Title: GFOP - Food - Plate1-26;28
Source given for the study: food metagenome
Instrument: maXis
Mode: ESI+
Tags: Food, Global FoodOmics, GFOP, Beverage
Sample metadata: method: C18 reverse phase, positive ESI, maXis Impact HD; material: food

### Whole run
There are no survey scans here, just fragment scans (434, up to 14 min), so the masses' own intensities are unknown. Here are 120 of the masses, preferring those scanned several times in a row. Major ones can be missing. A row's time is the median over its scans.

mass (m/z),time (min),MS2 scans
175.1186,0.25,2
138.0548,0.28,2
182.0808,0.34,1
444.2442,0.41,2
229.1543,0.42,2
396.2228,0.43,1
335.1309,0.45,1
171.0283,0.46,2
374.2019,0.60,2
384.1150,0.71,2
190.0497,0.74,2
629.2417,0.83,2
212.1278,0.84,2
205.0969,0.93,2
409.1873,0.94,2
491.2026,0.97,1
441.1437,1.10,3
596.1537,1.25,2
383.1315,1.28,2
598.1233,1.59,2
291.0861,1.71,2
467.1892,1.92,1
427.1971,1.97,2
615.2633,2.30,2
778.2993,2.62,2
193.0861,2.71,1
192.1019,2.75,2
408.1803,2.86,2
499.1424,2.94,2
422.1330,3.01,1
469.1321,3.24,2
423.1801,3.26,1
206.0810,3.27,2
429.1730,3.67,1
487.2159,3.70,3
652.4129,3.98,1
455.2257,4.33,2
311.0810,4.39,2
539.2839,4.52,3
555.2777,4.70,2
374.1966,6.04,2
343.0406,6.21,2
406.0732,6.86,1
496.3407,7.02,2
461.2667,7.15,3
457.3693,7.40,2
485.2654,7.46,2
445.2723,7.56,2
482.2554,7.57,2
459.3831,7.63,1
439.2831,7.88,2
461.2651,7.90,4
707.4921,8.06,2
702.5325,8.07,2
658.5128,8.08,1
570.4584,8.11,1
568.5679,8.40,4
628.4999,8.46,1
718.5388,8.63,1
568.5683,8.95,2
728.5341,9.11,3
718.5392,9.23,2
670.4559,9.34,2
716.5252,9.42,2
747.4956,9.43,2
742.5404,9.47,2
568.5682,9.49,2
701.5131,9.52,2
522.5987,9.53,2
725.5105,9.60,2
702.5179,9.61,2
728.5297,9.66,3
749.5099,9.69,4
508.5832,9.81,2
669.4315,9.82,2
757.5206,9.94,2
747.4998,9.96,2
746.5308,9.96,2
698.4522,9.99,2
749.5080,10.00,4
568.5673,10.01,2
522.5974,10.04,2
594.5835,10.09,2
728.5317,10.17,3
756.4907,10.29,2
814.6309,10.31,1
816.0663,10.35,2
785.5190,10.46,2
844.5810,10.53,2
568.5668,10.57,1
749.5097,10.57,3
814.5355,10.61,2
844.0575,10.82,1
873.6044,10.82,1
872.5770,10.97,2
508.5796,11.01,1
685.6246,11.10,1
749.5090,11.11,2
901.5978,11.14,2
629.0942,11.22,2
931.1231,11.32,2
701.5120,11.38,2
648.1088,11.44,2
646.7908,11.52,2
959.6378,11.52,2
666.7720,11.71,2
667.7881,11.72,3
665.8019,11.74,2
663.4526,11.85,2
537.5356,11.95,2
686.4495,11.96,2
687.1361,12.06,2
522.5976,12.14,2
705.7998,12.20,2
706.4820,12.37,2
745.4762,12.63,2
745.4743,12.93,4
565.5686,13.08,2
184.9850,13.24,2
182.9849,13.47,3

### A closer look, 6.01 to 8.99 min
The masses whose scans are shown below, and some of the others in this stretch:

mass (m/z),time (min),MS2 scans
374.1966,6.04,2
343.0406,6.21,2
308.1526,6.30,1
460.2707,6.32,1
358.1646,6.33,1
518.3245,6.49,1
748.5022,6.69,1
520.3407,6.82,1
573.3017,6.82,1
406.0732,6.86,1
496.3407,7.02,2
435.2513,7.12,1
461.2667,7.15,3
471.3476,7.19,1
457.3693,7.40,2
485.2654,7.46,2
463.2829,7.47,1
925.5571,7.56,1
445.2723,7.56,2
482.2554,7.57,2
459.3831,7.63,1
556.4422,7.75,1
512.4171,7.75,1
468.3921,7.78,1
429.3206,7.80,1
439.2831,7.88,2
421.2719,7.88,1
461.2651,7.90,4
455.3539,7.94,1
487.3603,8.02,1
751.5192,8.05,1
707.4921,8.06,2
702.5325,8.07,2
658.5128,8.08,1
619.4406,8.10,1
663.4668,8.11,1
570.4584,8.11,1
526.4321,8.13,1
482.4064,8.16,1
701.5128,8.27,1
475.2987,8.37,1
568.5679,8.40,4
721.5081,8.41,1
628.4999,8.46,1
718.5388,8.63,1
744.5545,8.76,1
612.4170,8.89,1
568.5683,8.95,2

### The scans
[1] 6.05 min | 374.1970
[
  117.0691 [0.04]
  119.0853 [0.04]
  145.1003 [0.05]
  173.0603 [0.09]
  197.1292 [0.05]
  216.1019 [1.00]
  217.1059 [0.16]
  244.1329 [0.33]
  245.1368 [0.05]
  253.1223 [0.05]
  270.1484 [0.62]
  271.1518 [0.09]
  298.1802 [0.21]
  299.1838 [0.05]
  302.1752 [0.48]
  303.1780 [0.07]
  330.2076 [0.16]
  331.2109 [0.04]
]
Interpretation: Spirotetramat, C21H27NO5, [M+H]+, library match (level 2). SMILES C(C)OC(=O)OC1=C(c2cc(C)ccc2C)C(=O)NC12CCC(OC)CC2.
Peaks:
330.2076 C20H28NO3+ (CO2 lost)
302.1752 C18H24NO3+ (C3H4O2 lost)
298.1802 C19H24NO2+ (C2H4O3 lost)
270.1484 C17H20NO2+
253.1223 C17H17O2+
244.1329 C15H18NO2+
216.1019 C13H14NO2+
173.0603 C11H9O2+
145.1003 C11H13+
119.0853 C9H11+
117.0691 C9H9+

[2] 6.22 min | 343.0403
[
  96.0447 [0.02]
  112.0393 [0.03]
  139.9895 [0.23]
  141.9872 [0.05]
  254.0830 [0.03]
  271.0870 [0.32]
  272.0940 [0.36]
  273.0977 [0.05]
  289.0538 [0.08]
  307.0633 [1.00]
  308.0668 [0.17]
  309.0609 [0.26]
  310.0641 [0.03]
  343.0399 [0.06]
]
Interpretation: Boscalid, O=C(Nc1ccccc1-c1ccc(Cl)cc1)c1cccnc1Cl; C18H12Cl2N2O, [M+H]+. No standard was run. Confidence 0.91.
Possible structures for C18H12Cl2N2O [M+H]+ (probability):
Boscalid, O=C(Nc1ccccc1-c1ccc(Cl)cc1)c1cccnc1Cl 0.91
none of these 0.09
Peaks:
343.0399 precursor
307.0633 C18H12ClN2O+ (HCl lost)
289.0538 C18H10ClN2+
139.9895 C6H3ClNO+

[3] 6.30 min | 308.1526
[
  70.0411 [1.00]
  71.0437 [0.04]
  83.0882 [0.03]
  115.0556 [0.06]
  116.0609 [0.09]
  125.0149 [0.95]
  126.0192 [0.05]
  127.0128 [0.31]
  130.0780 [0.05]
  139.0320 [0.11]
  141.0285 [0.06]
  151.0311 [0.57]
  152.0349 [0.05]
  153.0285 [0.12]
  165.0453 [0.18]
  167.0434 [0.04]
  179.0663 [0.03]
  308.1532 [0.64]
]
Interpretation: [M+H]+, C16H22ClN3O, CC(C)(C)C(O)(CCc1ccc(Cl)cc1)Cn1cncn1, Tebuconazole [level 2].
Peaks:
308.1532 precursor
151.0311 C9H8Cl+
139.0320 C8H8Cl+
125.0149 C7H6Cl+ chlorobenzyl

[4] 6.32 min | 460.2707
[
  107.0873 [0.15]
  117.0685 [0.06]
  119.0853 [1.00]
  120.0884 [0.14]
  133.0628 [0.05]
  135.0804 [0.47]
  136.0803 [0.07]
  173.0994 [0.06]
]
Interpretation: Ion formula probably C26H38NO6+. This scan alone may not settle the call. Confidence 0.70.
Peaks:
135.0804 C9H11O+
119.0853 C9H11+

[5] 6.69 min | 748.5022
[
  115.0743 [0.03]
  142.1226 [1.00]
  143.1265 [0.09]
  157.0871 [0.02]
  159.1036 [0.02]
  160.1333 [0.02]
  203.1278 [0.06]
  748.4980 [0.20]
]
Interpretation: Neutral formula C42H69NO10 ([M+H]+); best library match Spinetoram J, SMILES C1C(OC2OC(C)C(OC)C(OCC)C2OC)CC2CCC3C4CC(=O)OC(CC)CCCC(OC5CCC(N(C)C)C(C)O5)C(C)C(=O)C4=CC3C12. The spectrum does not separate it from CCOC1C(OC)C(C)OC(OC2CC3CCC4C(=CC5C(=O)C(C)C(OC6CCC(N(C)C)C(C)O6)CCCC(CC)OC(=O)CC54)C3C2)C1OC.
Peaks:
748.4980 precursor
203.1278 C10H19O4+
160.1333 C8H18NO2+
142.1226 C8H16NO+
115.0743 C6H11O2+

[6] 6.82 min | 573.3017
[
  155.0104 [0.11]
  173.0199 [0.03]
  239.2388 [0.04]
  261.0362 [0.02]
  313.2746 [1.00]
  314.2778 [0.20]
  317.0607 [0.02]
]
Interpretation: Probably LPI 16:0, C25H49O12P, as [M+H]+. Confidence 0.90.
Peaks:
313.2746 C19H37O3+
155.0104 C3H8O5P+

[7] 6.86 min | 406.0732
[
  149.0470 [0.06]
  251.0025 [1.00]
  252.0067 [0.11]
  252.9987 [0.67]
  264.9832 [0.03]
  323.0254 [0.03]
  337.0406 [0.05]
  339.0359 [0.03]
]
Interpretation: Likely Difenoconazole, CC1COC(Cn2cncn2)(c2ccc(Oc3ccc(Cl)cc3)cc2Cl)O1 (C19H17Cl2N3O3, [M+H]+). Confidence 0.89.
Possible structures for C19H17Cl2N3O3 [M+H]+ (probability):
Difenoconazole, CC1COC(Cn2cncn2)(c2ccc(Oc3ccc(Cl)cc3)cc2Cl)O1 0.89
none of these 0.11
Peaks:
337.0406 C17H15Cl2O3+ (C2H3N3 lost)
251.0025 C13H9Cl2O+
149.0470 C5H10ClN2O+

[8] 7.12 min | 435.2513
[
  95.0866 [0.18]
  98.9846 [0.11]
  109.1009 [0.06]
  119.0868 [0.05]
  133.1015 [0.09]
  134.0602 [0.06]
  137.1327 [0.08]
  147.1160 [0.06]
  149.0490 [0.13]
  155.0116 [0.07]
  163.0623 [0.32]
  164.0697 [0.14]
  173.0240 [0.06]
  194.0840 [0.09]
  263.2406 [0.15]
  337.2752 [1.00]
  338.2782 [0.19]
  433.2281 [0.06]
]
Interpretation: Tentatively the lipid LPA 18:2 (C21H39O7P, [M+H]+). This scan alone may not settle the call. Confidence 0.50.
Peaks:
337.2752 C21H37O3+ (H3PO4 lost)
147.1160 C11H15+
137.1327 C10H17+
133.1015 C10H13+
109.1009 C8H13+
98.9846 H4O4P+
95.0866 C7H11+

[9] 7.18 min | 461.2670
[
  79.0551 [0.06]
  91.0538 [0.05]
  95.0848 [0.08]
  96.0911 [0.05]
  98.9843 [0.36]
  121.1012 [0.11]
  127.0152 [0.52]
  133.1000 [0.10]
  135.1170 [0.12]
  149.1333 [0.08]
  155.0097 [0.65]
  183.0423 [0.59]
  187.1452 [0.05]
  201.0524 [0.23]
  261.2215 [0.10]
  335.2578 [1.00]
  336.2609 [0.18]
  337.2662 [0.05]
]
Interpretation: [M+H]+ of C23H41O7P; a weak lead is CCC=CCC=CCC=CCCCCCCCC(=O)OCC(O)COP(=O)(O)OCC or something close to it. Confidence 0.52.
Possible structures for C23H41O7P [M+H]+ (probability):
CCC=CCC=CCC=CCCCCCCCC(=O)OCC(O)COP(=O)(O)OCC 0.43
CCC=CCC=CCC=CCCCCCCCC(=O)OC(CO)COP(=O)(O)OCC (in silico) 0.04
none of these 0.53
Peaks:
335.2578 C21H35O3+
261.2215 C18H29O+
201.0524 C5H14O6P+
183.0423 C5H12O5P+
155.0097 C3H8O5P+
149.1333 C11H17+
135.1170 C10H15+
127.0152 C2H8O4P+
121.1012 C9H13+
98.9843 H4O4P+
95.0848 C7H11+
91.0538 C7H7+
79.0551 C6H7+

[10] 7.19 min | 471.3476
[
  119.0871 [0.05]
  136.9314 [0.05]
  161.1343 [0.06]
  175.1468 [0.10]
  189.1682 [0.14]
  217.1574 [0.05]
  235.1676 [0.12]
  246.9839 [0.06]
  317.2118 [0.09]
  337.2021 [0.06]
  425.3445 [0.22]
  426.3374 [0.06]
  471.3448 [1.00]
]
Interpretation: Ion formula C30H47O4+; adduct and structure open. This scan alone may not settle the call.

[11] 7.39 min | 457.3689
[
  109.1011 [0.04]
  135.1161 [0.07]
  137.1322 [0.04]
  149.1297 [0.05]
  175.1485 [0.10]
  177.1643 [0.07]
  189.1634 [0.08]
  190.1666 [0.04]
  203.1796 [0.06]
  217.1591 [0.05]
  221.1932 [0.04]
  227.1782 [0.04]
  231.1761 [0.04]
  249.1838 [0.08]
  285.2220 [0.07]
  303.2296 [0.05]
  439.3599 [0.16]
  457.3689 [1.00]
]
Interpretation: Ion formula C30H49O3+; adduct and structure open. Confidence 1.00.
Peaks:
457.3689 precursor
439.3599 C30H47O2+ (H2O lost)
285.2220 C20H29O+
249.1838 C16H25O2+
227.1782 C17H23+
217.1591 C15H21O+
203.1796 C15H23+
189.1634 C14H21+
177.1643 C13H21+
175.1485 C13H19+
137.1322 C10H17+
135.1161 C10H15+
109.1011 C8H13+

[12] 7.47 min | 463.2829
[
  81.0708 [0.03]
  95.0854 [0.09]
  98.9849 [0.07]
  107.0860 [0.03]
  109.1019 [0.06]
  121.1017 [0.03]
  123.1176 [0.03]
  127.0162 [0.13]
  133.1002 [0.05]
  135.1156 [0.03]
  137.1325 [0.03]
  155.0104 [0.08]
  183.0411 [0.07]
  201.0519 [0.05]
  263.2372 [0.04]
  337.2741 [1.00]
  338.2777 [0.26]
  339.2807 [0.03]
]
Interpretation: [M+H]+ of C23H43O7P; a weak lead is CCCCCC=CCC=CCCCCCCCC(=O)OCC(O)COP(=O)(O)OCC or something close to it. Confidence 0.53.
Possible structures for C23H43O7P [M+H]+ (probability):
CCCCCC=CCC=CCCCCCCCC(=O)OCC(O)COP(=O)(O)OCC 0.41
CCCCCC=CCC=CCCCCCCCC(=O)OC(CO)COP(=O)(O)OCC (in silico) 0.05
none of these 0.54
Peaks:
337.2741 C21H37O3+
263.2372 C18H31O+
201.0519 C5H14O6P+
183.0411 C5H12O5P+
155.0104 C3H8O5P+
133.1002 C10H13+
127.0162 C2H8O4P+
109.1019 C8H13+
98.9849 H4O4P+
95.0854 C7H11+

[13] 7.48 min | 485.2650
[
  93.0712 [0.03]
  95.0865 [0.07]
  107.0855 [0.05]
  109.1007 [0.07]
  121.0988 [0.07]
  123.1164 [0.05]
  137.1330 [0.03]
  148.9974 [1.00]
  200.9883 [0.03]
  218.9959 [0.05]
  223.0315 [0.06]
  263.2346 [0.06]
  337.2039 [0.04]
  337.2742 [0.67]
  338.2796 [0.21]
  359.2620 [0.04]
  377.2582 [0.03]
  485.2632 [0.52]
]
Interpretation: Appears at about the same time as scan 12, and together they fit one molecule, C23H43O7P, as [M+H]+ there and [M+Na]+ here. [M+Na]+ of C23H43O7P; a weak lead is CCCCCC=CCC=CCCCCCCCC(=O)OCC(O)COP(=O)(O)OCC or something close to it. Confidence 0.52. Likely class: Glycerophospholipids.
Possible structures for C23H43O7P [M+Na]+ (probability):
CCCCCC=CCC=CCCCCCCCC(=O)OCC(O)COP(=O)(O)OCC 0.35
CCCCCC=CCC=CCCCCCCCC(=O)OCC(O)COP(=O)(OC)OC (in silico) 0.07
none of these 0.58
Peaks:
485.2632 precursor
337.2742 C21H37O3+
263.2346 C16H32NaO+
148.9974 C2H7NaO4P+
123.1164 C9H15+
109.1007 C8H13+
107.0855 C8H11+
95.0865 C7H11+

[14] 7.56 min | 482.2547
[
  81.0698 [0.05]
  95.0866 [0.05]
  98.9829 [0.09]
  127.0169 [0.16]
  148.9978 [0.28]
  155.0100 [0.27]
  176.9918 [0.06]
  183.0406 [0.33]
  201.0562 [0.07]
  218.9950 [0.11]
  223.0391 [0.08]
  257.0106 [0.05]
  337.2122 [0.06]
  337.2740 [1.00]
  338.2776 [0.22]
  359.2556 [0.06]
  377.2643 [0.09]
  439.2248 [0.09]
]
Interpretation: Low-mass fragments fit 95.0866 C7H11+, 81.0698 C6H9+. No formula scored well. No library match.

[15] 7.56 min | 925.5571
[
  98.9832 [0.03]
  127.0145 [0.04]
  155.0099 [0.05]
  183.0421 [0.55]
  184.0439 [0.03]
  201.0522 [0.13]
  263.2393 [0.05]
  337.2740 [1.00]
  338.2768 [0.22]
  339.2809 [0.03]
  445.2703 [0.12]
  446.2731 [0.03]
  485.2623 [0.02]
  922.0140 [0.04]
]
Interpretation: Ion formula probably C46H87O14P2+. Another ion of the same compound would help confirm this. Confidence 0.52.
Peaks:
445.2703 C23H42O6P+
337.2740 C21H37O3+
201.0522 C5H14O6P+
183.0421 C5H12O5P+
155.0099 C3H8O5P+

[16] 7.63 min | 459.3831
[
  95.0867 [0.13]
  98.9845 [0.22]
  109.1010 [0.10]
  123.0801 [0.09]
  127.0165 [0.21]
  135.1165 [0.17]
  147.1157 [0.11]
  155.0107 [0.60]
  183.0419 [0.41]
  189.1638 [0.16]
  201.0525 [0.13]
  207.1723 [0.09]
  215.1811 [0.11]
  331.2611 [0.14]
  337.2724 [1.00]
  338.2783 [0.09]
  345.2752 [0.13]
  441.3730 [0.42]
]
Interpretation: Losses from the precursor: H2O to 441.3730. Low-mass fragments fit 135.1165 C10H15+, 109.1010 C8H13+. No formula scored well. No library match.

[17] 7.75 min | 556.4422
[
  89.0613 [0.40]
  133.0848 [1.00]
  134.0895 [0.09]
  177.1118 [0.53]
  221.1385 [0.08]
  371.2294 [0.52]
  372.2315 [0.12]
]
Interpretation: Ion formula C28H62NO9+; adduct and structure open. This scan alone may not settle the call.

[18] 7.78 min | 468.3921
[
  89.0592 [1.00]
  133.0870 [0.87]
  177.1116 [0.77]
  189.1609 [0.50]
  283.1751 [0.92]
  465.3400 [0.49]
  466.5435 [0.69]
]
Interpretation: Likely formula C24H50O7 ([M+NH4]+, ion C24H54NO7+). Confidence 0.74.
Possible structures for C24H50O7 [M+NH4]+ (probability):
Hexaethylene glycol monododecyl ether, CCCCCCCCCCCCOCCOCCOCCOCCOCCOCCO 0.14
CCCCCCCCCCC(C)OCCOCCOCCOCCOCCOCCO (in silico) 0.10
CC(C)CC(C)CC(CC(C)C)OCCOCCOCCOCCOCCOCCO 0.05
none of these 0.71
Peaks:
283.1751 C12H27O7+

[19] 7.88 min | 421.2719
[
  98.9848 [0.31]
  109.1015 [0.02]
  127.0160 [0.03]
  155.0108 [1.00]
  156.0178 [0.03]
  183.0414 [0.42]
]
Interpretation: Ion formula probably C21H42O6P+. Confidence 0.58.
Peaks:
183.0414 C5H12O5P+
155.0108 C3H8O5P+
98.9848 H4O4P+

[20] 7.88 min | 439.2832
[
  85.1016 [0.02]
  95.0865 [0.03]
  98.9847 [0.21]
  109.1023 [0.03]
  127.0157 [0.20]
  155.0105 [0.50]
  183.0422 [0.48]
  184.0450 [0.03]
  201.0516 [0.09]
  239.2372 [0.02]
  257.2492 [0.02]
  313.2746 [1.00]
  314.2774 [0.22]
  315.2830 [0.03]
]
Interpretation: [M+H]+ of C21H43O7P; a weak lead is CCCCCCCCCCCCCCCC(=O)OCC(O)COP(=O)(O)OCC or something close to it. Confidence 0.69. Likely class: Glycerophospholipids.
Peaks:
313.2746 C19H37O3+
201.0516 C5H14O6P+
183.0422 C5H12O5P+
155.0105 C3H8O5P+
127.0157 C2H8O4P+
98.9847 H4O4P+

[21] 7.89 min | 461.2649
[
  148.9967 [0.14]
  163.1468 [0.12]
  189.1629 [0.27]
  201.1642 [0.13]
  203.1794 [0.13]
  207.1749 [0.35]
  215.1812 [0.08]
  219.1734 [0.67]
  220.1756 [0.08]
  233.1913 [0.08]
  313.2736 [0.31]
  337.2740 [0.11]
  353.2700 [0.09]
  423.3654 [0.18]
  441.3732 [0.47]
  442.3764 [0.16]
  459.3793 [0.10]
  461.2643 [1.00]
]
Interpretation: Elutes with scan 20, and the two masses fit one molecule, C21H43O7P, as [M+H]+ there and [M+Na]+ here. [M+Na]+ of C21H43O7P; a weak lead is CCCCCCCCCCCCCCCC(=O)OCC(O)COP(=O)(O)OCC or something close to it. Confidence 0.63. Likely class: Glycerophospholipids. This scan alone may not settle the call.
Peaks:
461.2643 precursor
353.2700 C21H37O4+
313.2736 C19H37O3+
233.1913 C16H25O+
207.1749 C14H23O+
203.1794 C15H23+
201.1642 C15H21+
189.1629 C14H21+
148.9967 C2H7NaO4P+

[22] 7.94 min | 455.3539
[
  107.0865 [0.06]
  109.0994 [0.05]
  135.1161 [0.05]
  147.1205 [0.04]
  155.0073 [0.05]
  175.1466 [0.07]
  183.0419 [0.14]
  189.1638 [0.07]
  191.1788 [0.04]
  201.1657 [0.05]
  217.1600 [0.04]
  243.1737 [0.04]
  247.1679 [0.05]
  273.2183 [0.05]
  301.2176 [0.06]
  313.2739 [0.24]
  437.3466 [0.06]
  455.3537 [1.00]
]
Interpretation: Ion formula probably C30H47O3+. Confidence 0.76.
Peaks:
455.3537 precursor
313.2739 C19H37O3+
301.2176 C20H29O2+
247.1679 C16H23O2+
243.1737 C17H23O+
217.1600 C15H21O+
191.1788 C14H23+
189.1638 C14H21+
135.1161 C10H15+
107.0865 C8H11+

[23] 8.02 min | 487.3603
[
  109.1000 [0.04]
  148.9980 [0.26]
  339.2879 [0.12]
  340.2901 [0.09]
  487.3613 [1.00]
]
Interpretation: Ion formula C25H52NaO7+; adduct and structure open. Another ion of the same compound would help confirm this.

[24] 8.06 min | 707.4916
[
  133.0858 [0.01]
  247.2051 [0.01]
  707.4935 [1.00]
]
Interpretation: Likely formula C35H72O12 ([M+Na]+, ion C35H72NaO12+). Another ion of the same compound would help confirm this. Confidence 0.70.
Peaks:
707.4935 precursor
247.2051 C17H27O+
133.0858 C6H13O3+

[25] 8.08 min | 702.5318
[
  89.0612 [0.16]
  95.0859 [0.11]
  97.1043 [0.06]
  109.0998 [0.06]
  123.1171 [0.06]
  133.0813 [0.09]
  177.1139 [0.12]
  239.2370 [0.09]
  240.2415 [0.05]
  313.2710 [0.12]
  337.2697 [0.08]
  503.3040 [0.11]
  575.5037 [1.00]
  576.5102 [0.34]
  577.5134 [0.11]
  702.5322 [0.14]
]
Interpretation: Appears at about the same time as scan 24, and the two masses fit one molecule, C35H72O12, as [M+Na]+ there and [M+NH4]+ here. The ion is then C35H76NO12+.

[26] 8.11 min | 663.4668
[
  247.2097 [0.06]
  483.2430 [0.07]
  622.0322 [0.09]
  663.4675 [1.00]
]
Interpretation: Ion formula probably C33H68NaO11+. Another ion of the same compound would help confirm this.

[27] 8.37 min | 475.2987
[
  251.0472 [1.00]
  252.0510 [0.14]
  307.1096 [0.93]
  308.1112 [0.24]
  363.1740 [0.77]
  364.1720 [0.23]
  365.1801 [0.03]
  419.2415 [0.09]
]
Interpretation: Likely formula C28H43O4P ([M+H]+, ion C28H44O4P+). Confidence 0.90.
Peaks:
363.1740 C20H28O4P+
307.1096 C16H20O4P+
251.0472 C12H12O4P+

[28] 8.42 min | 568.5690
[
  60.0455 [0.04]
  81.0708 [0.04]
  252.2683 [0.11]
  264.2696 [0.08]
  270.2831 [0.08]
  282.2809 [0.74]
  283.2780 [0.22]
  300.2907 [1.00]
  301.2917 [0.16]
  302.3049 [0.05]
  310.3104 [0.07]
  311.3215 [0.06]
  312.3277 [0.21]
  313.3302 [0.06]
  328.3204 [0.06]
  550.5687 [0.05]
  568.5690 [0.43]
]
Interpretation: Ion formula C36H74NO3+; adduct and structure open. Confidence 0.92.
Peaks:
568.5690 precursor
328.3204 C20H42NO2+
312.3277 C20H42NO+
310.3104 C20H40NO+
302.3049 C18H40NO2+
300.2907 C18H38NO2+
282.2809 C18H36NO+
264.2696 C18H34N+
252.2683 C17H34N+
81.0708 C6H9+
60.0455 C2H6NO+

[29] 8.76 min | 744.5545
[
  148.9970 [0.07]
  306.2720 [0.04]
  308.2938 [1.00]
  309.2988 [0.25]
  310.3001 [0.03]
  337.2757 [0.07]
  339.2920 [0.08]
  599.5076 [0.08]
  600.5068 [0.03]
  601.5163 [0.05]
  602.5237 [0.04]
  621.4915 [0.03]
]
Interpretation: Likely formula C41H78NO8P ([M+H]+, ion C41H79NO8P+). Confidence 0.91. Likely class: Glycerophospholipids.
Peaks:
601.5163 C39H69O4+
599.5076 C39H67O4+
308.2938 C20H38NO+

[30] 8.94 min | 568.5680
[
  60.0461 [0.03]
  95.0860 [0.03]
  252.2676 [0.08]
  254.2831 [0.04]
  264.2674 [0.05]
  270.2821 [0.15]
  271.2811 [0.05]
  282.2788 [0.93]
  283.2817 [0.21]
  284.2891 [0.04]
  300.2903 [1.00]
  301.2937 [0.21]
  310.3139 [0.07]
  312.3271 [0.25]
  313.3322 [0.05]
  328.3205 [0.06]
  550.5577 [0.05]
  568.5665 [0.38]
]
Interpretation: Ion formula C36H74NO3+; adduct and structure open. Confidence 0.92.
Peaks:
568.5665 precursor
550.5577 C36H72NO2+ (H2O lost)
328.3205 C20H42NO2+
312.3271 C20H42NO+
300.2903 C18H38NO2+
282.2788 C18H36NO+
264.2674 C18H34N+
254.2831 C17H36N+
252.2676 C17H34N+

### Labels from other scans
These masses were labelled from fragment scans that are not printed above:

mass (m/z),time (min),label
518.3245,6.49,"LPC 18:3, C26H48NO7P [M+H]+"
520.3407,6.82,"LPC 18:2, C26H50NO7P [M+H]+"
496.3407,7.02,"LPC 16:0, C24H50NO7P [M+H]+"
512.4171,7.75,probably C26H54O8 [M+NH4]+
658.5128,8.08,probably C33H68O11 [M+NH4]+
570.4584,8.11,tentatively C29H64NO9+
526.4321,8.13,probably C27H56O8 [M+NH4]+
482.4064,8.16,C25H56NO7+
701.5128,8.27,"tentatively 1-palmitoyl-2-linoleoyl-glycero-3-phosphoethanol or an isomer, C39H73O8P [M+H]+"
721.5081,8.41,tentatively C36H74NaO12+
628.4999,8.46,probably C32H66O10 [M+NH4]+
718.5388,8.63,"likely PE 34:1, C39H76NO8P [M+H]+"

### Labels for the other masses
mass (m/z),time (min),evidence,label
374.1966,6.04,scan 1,"putatively Spirotetramat, C21H27NO5 [M+H]+"
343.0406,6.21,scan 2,"Boscalid, C18H12Cl2N2O [M+H]+"
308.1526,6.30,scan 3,"putatively Tebuconazole, C16H22ClN3O [M+H]+"
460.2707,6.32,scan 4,tentatively C26H38NO6+
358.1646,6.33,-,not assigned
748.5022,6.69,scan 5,"putatively Spinetoram J or an isomer, C42H69NO10 [M+H]+"
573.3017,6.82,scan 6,"likely LPI 16:0, C25H49O12P [M+H]+"
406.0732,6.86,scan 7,"likely Difenoconazole, C19H17Cl2N3O3 [M+H]+"
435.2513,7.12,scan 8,"tentatively LPA 18:2, C21H39O7P [M+H]+"
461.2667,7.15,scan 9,"tentatively CCC=CCC=CCC=CCCCCCCCC(=O)OCC(O)COP(=O)(O)OCC or an isomer, C23H41O7P [M+H]+"
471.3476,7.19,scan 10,probably C30H47O4+
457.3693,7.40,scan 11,C30H49O3+
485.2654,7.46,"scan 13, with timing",probably [M+Na]+ of the molecule that gives 463.2829 (tentatively CCCCCC=CCC=CCCCCCCCC(=O)OCC(O)COP(=O)(O)OCC or an isomer)
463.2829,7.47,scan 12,"tentatively CCCCCC=CCC=CCCCCCCCC(=O)OCC(O)COP(=O)(O)OCC or an isomer, C23H43O7P [M+H]+"
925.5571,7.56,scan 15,tentatively C46H87O14P2+
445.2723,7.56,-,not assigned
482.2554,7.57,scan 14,not assigned
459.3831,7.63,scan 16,not assigned
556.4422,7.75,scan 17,probably C28H62NO9+
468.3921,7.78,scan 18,probably C24H50O7 [M+NH4]+
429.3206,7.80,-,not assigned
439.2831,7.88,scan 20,"tentatively CCCCCCCCCCCCCCCC(=O)OCC(O)COP(=O)(O)OCC or an isomer, C21H43O7P [M+H]+"
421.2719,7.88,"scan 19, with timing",probably [M+H-H2O]+ of the molecule that gives 439.2831 (tentatively CCCCCCCCCCCCCCCC(=O)OCC(O)COP(=O)(O)OCC or an isomer)
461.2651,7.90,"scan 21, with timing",probably [M+Na]+ of the molecule that gives 439.2831 (tentatively CCCCCCCCCCCCCCCC(=O)OCC(O)COP(=O)(O)OCC or an isomer)
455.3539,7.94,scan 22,tentatively C30H47O3+
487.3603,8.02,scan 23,probably C25H52NaO7+
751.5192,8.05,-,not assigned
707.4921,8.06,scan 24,probably C35H72O12 [M+Na]+
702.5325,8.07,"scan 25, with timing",probably [M+NH4]+ of the molecule that gives 707.4921 (C35H72O12)
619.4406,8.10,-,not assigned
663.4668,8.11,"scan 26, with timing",probably [M+Na]+ of the molecule that gives 658.5128 (C33H68O11)
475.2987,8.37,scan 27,probably C28H43O4P [M+H]+
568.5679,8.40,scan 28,C36H74NO3+
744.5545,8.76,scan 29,probably C41H78NO8P [M+H]+
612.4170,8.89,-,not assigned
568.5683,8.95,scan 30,C36H74NO3+

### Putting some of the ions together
- At 7.47 min, 2 masses probably come from one molecule, tentatively CCCCCC=CCC=CCCCCCCCC(=O)OCC(O)COP(=O)(O)OCC or an isomer (C23H43O7P): 463.2829 [M+H]+ and 485.2654 [M+Na]+.
- At 7.88 min, 3 masses probably come from one molecule, tentatively CCCCCCCCCCCCCCCC(=O)OCC(O)COP(=O)(O)OCC or an isomer (C21H43O7P): 439.2831 [M+H]+, 461.2651 [M+Na]+ and 421.2719 [M+H-H2O]+.
- At 8.06 min, 2 masses probably come from one molecule, C35H72O12: 707.4921 [M+Na]+ and 702.5325 [M+NH4]+.
- At 8.08 min, 2 masses probably come from one molecule, C33H68O11: 658.5128 [M+NH4]+ and 663.4668 [M+Na]+.